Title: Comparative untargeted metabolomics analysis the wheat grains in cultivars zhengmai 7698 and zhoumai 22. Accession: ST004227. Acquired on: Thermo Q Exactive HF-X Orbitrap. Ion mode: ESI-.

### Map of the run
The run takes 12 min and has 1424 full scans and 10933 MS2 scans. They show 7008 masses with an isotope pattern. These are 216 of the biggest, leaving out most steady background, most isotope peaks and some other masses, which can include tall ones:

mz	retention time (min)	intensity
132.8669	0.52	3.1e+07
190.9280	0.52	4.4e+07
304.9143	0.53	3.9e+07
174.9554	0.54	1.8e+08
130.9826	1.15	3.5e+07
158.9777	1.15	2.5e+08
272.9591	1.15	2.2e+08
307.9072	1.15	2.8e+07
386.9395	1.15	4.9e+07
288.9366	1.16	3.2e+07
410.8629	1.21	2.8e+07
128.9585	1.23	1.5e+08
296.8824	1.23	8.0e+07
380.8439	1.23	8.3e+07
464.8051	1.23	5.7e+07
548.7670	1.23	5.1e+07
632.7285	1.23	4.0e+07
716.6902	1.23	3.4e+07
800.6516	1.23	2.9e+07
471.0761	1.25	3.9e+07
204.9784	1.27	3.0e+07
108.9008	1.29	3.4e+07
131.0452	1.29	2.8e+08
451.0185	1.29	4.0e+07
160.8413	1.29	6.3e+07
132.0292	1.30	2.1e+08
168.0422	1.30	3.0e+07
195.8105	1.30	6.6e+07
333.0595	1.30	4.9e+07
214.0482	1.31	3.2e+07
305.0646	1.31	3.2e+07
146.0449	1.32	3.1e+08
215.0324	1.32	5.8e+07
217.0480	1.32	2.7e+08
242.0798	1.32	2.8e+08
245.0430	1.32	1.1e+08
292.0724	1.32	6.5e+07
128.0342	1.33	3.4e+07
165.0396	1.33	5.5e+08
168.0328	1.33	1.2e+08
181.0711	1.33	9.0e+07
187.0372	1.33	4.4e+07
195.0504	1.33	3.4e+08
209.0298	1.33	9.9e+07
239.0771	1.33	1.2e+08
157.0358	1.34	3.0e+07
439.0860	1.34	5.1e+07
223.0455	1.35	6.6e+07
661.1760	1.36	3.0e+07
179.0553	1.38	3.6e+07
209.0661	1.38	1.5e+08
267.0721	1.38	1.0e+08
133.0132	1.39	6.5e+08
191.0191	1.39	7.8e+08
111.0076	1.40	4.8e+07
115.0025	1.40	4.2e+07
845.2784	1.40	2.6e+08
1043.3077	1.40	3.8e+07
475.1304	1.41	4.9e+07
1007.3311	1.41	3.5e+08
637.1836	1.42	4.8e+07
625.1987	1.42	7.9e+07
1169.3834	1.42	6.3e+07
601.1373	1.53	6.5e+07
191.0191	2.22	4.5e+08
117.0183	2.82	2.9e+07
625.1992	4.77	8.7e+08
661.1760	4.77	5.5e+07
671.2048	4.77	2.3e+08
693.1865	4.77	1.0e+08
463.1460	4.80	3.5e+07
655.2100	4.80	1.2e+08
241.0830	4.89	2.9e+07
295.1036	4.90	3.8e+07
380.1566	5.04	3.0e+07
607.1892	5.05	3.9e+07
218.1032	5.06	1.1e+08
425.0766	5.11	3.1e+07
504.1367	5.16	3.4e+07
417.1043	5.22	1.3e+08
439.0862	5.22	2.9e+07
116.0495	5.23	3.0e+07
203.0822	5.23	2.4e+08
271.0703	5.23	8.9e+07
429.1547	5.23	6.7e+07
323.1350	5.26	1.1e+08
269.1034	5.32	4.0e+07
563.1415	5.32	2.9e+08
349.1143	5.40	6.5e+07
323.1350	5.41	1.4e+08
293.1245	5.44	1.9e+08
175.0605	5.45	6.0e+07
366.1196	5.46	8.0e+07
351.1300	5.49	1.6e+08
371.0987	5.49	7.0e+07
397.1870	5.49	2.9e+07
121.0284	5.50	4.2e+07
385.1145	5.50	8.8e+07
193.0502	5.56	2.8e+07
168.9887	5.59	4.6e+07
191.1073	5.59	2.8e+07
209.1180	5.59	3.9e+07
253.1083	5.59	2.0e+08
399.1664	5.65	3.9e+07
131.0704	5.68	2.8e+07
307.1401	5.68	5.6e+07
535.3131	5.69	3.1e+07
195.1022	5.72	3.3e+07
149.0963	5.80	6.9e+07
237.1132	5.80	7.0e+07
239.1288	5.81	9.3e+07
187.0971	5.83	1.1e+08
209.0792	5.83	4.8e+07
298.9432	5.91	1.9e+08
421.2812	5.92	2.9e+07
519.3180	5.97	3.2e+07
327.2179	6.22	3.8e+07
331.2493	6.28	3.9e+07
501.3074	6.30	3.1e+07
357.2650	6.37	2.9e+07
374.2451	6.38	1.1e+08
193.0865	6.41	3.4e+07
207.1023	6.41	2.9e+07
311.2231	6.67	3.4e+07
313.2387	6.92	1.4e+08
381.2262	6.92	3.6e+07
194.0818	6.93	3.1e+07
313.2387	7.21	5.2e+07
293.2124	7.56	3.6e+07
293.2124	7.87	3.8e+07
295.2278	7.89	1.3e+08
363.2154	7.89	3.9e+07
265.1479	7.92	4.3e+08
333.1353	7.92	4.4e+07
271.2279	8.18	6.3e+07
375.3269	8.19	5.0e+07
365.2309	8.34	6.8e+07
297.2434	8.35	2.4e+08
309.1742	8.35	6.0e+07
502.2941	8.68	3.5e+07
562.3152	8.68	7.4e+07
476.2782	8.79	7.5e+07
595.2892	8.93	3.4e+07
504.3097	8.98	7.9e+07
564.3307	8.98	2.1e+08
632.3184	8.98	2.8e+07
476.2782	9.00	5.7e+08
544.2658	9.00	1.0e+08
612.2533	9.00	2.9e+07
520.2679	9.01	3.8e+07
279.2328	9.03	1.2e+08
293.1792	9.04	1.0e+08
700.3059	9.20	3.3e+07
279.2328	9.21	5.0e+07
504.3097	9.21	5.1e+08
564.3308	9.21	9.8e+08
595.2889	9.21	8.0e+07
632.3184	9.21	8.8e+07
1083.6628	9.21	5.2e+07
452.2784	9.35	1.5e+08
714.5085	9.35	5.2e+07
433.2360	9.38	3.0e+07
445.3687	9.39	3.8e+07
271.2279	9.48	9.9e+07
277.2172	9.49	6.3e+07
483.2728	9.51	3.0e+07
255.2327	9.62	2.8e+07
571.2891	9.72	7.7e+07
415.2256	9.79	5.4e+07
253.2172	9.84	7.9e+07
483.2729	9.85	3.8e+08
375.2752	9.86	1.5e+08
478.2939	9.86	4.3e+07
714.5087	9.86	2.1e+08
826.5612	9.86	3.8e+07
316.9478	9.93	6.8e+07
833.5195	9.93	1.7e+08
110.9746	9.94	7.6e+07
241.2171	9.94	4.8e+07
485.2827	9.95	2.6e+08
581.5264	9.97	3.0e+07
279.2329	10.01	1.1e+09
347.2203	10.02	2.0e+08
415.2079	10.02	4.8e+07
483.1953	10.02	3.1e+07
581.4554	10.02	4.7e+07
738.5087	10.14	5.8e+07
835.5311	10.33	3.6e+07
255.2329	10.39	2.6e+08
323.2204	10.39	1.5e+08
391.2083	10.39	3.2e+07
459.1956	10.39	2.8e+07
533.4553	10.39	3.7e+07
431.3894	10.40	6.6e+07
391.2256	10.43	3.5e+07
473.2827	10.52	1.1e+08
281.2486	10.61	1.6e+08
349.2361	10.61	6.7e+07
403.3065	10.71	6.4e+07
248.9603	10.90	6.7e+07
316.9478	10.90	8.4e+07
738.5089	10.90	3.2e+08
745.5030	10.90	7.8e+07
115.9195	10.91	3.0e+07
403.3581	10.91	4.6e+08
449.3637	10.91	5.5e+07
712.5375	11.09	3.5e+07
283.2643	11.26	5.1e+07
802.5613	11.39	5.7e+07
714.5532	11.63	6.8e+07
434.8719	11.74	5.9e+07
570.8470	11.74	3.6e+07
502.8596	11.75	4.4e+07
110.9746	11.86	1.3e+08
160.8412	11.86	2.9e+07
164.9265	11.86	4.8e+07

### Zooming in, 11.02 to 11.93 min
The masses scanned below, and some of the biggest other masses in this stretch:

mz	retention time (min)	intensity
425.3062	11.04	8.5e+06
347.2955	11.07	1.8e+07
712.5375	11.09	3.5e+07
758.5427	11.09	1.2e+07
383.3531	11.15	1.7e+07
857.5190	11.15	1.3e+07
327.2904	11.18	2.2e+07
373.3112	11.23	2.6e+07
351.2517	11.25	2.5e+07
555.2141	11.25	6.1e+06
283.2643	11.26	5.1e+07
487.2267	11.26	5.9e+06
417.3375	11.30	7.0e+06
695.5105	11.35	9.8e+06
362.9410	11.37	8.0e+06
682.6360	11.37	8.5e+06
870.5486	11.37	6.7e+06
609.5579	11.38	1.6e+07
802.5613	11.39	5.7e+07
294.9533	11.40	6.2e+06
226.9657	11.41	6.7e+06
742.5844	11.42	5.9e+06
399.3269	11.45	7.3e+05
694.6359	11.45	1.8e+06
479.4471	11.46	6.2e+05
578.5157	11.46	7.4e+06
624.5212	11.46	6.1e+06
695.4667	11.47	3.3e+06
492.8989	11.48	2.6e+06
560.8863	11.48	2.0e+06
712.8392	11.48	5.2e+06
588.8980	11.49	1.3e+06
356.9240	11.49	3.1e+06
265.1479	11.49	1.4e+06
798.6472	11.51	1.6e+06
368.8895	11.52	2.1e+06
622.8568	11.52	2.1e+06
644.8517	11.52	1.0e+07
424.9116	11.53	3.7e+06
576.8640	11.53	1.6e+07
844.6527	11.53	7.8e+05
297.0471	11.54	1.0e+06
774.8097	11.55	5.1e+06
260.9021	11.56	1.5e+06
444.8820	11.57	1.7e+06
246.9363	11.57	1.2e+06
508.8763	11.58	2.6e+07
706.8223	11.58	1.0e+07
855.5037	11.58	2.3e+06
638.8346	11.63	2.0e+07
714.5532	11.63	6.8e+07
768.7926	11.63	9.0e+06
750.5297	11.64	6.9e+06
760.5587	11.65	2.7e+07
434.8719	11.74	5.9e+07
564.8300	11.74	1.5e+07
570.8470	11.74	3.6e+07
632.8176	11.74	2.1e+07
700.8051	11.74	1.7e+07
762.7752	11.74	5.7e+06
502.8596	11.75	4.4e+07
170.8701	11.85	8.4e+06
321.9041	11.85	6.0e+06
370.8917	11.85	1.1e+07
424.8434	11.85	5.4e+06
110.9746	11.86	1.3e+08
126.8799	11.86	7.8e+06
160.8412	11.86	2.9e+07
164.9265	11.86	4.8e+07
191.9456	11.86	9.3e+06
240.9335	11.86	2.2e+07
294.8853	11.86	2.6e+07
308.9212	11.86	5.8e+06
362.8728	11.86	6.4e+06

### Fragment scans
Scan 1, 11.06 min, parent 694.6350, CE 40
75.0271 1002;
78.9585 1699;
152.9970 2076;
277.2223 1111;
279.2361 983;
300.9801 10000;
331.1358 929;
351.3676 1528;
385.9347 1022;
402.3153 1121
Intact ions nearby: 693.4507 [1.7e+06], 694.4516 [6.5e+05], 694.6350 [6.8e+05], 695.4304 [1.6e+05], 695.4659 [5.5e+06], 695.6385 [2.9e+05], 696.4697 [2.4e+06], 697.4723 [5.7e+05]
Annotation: Ion formula probably C43H84NO5-. This scan alone may not settle the call. Some main peaks are unassigned, so the spectrum may be mixed.

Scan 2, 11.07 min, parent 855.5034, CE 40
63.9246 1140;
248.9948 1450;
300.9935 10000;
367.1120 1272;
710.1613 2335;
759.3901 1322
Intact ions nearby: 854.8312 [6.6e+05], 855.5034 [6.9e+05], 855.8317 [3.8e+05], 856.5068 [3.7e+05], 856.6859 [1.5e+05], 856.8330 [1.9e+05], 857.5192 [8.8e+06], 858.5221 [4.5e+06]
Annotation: Tentatively the lipid PI 36:5 (C45H77O13P, [M-H]-). This scan alone may not settle the call. The spectrum may be mixed.
Fragment ions: 367.1120 = C28H15O-; 300.9935 = C7H10O11P-; 248.9948 = C11H6O5P-

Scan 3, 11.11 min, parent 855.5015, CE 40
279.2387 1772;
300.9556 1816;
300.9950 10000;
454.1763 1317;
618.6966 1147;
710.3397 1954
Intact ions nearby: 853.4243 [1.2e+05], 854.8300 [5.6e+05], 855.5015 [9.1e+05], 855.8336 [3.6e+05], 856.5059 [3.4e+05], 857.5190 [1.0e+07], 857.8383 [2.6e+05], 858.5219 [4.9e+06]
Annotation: Likely formula C45H77O13P ([M-H]-, ion C45H76O13P-). This scan alone may not settle the call. The spectrum may be mixed.
Fragment ions: 710.3397 = C36H55O12P-•; 454.1763 = C29H26O5-•; 300.9950 = C7H10O11P-

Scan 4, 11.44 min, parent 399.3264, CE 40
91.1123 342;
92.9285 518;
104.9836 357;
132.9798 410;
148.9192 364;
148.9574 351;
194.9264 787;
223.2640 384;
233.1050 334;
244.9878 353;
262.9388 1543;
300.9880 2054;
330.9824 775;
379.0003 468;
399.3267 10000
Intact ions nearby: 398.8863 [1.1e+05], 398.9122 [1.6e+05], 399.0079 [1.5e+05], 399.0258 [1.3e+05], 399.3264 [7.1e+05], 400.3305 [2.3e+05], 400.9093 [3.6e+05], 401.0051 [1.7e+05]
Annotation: Ion formula probably C27H43O2-. Another ion of the same compound would help confirm this.

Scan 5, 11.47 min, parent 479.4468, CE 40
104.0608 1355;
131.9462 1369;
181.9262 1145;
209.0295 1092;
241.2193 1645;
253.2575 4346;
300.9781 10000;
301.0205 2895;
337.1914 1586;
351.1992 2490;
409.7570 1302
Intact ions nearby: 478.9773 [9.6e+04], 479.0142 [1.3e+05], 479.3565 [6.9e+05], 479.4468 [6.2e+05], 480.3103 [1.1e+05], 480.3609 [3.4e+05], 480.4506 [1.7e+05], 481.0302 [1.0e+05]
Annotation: Ion formula probably C31H59O3-. The spectrum may be mixed.

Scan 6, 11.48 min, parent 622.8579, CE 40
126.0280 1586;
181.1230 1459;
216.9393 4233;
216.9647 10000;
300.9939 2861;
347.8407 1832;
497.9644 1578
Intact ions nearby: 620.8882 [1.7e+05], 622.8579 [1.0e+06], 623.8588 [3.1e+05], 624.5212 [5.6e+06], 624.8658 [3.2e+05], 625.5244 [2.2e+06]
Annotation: Reads as inorganic or metal-containing ion.

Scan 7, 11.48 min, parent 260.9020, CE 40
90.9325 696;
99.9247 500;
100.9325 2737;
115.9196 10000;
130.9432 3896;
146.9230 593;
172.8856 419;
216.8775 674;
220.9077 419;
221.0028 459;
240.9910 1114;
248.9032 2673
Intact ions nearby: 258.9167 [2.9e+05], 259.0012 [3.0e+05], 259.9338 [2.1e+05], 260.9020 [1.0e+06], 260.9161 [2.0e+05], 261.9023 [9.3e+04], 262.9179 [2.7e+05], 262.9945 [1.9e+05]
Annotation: Reads as inorganic or metal-containing ion.

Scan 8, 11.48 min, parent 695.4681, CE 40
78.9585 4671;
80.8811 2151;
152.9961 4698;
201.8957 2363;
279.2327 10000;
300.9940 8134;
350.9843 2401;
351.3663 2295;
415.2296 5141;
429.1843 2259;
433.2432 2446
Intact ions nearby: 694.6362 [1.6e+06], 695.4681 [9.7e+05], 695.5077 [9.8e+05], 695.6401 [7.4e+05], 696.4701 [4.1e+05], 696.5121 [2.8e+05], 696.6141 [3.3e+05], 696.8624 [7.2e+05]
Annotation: Composition C39H68O8P-; not identified further. The spectrum may be mixed.

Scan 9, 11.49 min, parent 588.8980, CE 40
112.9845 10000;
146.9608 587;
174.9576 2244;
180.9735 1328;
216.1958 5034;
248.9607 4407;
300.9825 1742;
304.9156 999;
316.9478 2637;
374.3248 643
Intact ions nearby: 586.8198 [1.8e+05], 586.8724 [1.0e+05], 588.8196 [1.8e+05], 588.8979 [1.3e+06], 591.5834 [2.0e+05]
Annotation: Reads as inorganic or metal-containing ion.

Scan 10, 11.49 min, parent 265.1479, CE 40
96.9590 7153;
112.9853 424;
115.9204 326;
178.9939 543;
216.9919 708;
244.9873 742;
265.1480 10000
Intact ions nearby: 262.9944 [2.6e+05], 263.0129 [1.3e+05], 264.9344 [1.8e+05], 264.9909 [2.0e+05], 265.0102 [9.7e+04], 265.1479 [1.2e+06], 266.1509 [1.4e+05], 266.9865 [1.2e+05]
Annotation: Candidate ion formulas, none certain: C12H25O4S-, score 0.09.

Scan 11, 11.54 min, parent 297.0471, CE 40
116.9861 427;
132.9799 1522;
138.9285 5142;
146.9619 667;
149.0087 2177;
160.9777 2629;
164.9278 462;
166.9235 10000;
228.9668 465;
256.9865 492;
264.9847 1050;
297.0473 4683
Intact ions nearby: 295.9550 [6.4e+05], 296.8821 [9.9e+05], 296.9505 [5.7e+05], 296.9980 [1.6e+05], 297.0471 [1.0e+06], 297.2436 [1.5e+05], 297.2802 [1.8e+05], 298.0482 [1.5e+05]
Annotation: Reads as inorganic or metal-containing ion. The spectrum may be mixed.

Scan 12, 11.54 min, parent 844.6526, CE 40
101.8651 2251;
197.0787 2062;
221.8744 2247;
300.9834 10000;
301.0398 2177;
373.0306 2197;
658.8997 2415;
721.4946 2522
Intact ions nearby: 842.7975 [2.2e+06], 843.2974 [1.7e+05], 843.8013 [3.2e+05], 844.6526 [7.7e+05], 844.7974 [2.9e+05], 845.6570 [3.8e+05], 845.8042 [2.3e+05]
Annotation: Ion formula probably C47H90NO11-.

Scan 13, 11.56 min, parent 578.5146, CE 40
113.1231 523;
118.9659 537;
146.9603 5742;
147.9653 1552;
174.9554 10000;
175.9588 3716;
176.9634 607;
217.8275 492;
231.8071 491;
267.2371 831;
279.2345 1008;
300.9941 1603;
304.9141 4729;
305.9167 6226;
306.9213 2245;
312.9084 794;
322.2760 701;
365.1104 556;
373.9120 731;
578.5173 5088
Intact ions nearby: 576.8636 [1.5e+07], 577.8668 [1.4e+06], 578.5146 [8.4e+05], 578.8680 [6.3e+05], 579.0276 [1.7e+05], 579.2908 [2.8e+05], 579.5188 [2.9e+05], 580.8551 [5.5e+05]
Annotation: Reads as inorganic or metal-containing ion. The spectrum may be mixed.

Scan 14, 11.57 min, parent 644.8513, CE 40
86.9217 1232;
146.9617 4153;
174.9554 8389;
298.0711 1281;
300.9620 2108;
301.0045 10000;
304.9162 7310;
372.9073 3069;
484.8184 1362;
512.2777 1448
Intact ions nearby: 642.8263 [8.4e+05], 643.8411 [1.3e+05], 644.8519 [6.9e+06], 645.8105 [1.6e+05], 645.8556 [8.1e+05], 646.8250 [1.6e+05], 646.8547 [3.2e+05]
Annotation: Reads as inorganic or metal-containing ion.

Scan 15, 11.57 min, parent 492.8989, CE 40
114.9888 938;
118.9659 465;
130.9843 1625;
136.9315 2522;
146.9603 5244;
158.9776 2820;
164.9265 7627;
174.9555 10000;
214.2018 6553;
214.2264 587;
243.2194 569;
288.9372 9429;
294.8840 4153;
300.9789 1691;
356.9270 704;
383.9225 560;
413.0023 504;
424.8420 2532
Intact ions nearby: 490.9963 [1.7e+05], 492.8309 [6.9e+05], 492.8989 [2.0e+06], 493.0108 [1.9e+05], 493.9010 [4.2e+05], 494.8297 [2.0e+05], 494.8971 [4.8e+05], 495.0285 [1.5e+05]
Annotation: Reads as inorganic or metal-containing ion.

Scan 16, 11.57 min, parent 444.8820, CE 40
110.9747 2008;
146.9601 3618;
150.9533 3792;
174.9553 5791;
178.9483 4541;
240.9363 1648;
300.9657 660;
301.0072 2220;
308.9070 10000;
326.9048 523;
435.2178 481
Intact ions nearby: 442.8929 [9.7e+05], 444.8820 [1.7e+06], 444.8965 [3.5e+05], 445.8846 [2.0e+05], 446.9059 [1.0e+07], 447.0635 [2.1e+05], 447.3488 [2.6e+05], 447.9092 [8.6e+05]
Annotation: Reads as inorganic or metal-containing ion.

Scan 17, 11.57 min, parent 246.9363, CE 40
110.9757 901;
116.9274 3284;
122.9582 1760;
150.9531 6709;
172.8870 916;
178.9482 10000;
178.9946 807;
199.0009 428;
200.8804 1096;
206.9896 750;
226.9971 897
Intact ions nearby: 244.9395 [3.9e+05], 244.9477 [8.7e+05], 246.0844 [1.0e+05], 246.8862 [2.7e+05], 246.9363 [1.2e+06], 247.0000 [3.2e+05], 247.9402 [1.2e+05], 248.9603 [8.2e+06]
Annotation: Reads as inorganic or metal-containing ion.

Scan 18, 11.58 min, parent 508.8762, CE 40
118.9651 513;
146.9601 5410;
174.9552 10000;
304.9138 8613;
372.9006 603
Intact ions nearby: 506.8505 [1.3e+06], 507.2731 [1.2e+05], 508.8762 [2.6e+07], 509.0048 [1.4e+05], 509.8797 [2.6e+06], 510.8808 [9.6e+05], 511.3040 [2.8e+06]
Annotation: Reads as inorganic or metal-containing ion.

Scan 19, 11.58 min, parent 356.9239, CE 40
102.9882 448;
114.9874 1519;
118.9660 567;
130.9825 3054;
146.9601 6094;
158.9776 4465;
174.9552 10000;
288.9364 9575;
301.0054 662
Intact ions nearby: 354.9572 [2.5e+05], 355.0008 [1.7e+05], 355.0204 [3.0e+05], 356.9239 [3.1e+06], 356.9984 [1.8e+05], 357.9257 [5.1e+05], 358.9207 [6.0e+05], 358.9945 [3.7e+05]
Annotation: Reads as inorganic or metal-containing ion.

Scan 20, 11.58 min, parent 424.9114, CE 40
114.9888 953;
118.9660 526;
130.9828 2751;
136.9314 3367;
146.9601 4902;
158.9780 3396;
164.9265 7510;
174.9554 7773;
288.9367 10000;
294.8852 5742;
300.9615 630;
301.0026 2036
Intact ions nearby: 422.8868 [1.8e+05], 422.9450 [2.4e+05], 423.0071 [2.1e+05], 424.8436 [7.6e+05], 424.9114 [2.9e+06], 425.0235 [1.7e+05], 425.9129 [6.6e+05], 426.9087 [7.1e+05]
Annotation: Reads as inorganic or metal-containing ion.

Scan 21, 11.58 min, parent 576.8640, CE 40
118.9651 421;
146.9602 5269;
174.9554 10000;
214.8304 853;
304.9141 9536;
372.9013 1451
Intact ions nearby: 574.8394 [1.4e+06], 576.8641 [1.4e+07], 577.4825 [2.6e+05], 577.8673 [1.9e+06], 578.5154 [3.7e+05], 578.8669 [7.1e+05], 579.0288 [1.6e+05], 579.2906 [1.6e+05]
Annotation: Reads as inorganic or metal-containing ion.

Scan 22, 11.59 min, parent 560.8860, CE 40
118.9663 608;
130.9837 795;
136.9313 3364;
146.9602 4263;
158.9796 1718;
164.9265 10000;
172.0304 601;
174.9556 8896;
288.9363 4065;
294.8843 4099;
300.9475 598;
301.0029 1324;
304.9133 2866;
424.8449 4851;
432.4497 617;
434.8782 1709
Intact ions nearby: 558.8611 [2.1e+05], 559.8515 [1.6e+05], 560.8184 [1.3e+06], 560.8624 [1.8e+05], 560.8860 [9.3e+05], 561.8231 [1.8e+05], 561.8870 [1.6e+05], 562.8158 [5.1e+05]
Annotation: Reads as inorganic or metal-containing ion. The spectrum may be mixed.

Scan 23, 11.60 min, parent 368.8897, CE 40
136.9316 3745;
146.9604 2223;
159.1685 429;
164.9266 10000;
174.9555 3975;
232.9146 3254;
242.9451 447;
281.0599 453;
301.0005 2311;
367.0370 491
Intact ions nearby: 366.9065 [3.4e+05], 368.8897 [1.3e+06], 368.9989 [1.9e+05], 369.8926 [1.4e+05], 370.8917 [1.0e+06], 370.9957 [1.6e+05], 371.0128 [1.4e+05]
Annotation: Reads as inorganic or metal-containing ion.

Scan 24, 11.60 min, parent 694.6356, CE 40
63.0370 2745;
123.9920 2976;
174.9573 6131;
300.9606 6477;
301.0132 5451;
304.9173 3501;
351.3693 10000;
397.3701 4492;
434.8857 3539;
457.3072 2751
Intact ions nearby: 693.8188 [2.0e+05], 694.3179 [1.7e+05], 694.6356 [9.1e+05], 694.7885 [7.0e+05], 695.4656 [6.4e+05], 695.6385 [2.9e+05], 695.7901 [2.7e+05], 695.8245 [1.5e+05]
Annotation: Ion formula probably C43H84NO5-. This scan alone may not settle the call. Some main peaks are unassigned, so the spectrum may be mixed.

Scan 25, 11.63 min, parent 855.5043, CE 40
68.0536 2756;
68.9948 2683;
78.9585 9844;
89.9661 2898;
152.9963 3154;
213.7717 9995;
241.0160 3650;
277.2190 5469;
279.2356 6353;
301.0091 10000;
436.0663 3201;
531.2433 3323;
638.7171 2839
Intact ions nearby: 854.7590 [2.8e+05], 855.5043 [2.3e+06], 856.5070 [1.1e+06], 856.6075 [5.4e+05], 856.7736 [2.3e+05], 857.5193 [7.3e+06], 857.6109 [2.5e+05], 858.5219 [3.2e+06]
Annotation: Likely formula C45H77O13P ([M-H]-, ion C45H76O13P-).

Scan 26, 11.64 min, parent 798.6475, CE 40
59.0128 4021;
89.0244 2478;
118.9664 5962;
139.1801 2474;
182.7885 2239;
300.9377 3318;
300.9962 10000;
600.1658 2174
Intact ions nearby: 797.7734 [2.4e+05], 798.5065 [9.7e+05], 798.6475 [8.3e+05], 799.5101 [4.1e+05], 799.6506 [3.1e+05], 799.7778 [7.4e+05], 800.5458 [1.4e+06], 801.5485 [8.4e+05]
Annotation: Ion formula probably C46H88NO9-. The spectrum may be mixed.

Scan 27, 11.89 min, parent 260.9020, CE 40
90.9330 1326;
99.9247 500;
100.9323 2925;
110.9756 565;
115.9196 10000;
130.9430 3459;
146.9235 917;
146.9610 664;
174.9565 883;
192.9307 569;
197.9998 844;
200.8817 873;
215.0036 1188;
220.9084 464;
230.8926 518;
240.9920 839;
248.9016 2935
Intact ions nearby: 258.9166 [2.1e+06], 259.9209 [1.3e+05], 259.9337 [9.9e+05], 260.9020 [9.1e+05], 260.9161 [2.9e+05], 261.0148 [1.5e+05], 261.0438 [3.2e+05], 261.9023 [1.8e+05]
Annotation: Reads as inorganic or metal-containing ion.

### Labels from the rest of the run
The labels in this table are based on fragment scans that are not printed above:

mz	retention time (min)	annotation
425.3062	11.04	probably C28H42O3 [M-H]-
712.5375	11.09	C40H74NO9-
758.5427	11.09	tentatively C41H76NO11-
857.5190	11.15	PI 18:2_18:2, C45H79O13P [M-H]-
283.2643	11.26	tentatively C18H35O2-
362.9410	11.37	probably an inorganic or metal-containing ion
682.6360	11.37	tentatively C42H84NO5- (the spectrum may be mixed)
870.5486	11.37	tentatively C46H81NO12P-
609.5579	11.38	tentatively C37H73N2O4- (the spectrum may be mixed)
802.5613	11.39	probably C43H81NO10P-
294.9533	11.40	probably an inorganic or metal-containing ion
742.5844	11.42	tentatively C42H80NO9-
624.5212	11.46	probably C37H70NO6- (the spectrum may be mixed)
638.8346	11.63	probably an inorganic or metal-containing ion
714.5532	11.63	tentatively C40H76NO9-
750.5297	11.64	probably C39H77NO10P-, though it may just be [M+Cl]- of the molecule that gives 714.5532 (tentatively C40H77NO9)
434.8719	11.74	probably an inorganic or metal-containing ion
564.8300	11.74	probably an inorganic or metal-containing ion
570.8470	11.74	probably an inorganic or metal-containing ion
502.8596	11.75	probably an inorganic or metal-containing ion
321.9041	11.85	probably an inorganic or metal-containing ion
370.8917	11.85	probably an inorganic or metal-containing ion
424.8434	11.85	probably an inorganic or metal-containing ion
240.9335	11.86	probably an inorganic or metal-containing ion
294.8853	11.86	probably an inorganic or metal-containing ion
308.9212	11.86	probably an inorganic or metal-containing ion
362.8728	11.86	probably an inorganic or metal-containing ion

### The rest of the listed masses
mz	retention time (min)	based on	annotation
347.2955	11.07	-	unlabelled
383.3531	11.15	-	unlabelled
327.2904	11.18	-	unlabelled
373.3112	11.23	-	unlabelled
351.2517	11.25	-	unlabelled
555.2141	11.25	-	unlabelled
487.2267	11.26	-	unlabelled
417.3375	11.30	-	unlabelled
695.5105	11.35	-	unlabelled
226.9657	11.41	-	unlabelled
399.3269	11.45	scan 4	tentatively C27H43O2-
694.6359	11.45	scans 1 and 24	tentatively C43H84NO5- (the spectrum may be mixed)
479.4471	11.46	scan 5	tentatively C31H59O3- (the spectrum may be mixed)
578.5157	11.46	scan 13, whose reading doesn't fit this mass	unlabelled
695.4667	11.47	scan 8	probably C39H68O8P- (the spectrum may be mixed)
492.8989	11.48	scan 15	probably an inorganic or metal-containing ion
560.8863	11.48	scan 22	probably an inorganic or metal-containing ion
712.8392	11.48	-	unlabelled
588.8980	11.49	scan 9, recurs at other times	probably an inorganic or metal-containing ion (perhaps background, or a peak's tail)
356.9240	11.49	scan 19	probably an inorganic or metal-containing ion
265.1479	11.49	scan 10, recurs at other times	unlabelled (perhaps background, or a peak's tail)
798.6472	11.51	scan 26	tentatively C46H88NO9- (the spectrum may be mixed)
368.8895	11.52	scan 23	probably an inorganic or metal-containing ion
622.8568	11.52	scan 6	probably an inorganic or metal-containing ion
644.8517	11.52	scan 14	probably an inorganic or metal-containing ion
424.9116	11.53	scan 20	probably an inorganic or metal-containing ion
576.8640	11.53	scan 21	probably an inorganic or metal-containing ion
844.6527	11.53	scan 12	tentatively C47H90NO11-
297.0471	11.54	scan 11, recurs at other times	probably an inorganic or metal-containing ion (perhaps background, or a peak's tail)
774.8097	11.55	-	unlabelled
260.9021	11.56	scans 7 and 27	probably an inorganic or metal-containing ion
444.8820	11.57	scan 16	probably an inorganic or metal-containing ion
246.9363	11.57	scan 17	probably an inorganic or metal-containing ion
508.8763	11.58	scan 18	probably an inorganic or metal-containing ion
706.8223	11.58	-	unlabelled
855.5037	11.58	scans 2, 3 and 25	tentatively PI 36:5, C45H77O13P [M-H]- (the spectrum may be mixed)
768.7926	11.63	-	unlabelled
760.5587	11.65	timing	probably [M+HCOO]- of the molecule that gives 714.5532 (tentatively C40H77NO9)
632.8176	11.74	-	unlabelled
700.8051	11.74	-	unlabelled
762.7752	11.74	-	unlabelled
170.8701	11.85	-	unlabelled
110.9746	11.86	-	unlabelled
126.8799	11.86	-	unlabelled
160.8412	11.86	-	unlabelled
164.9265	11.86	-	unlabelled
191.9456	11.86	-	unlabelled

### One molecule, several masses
- At 11.63 min, 2 masses probably come from one molecule, C40H77NO9: 714.5532 [M-H]- and 760.5587 [M+HCOO]-.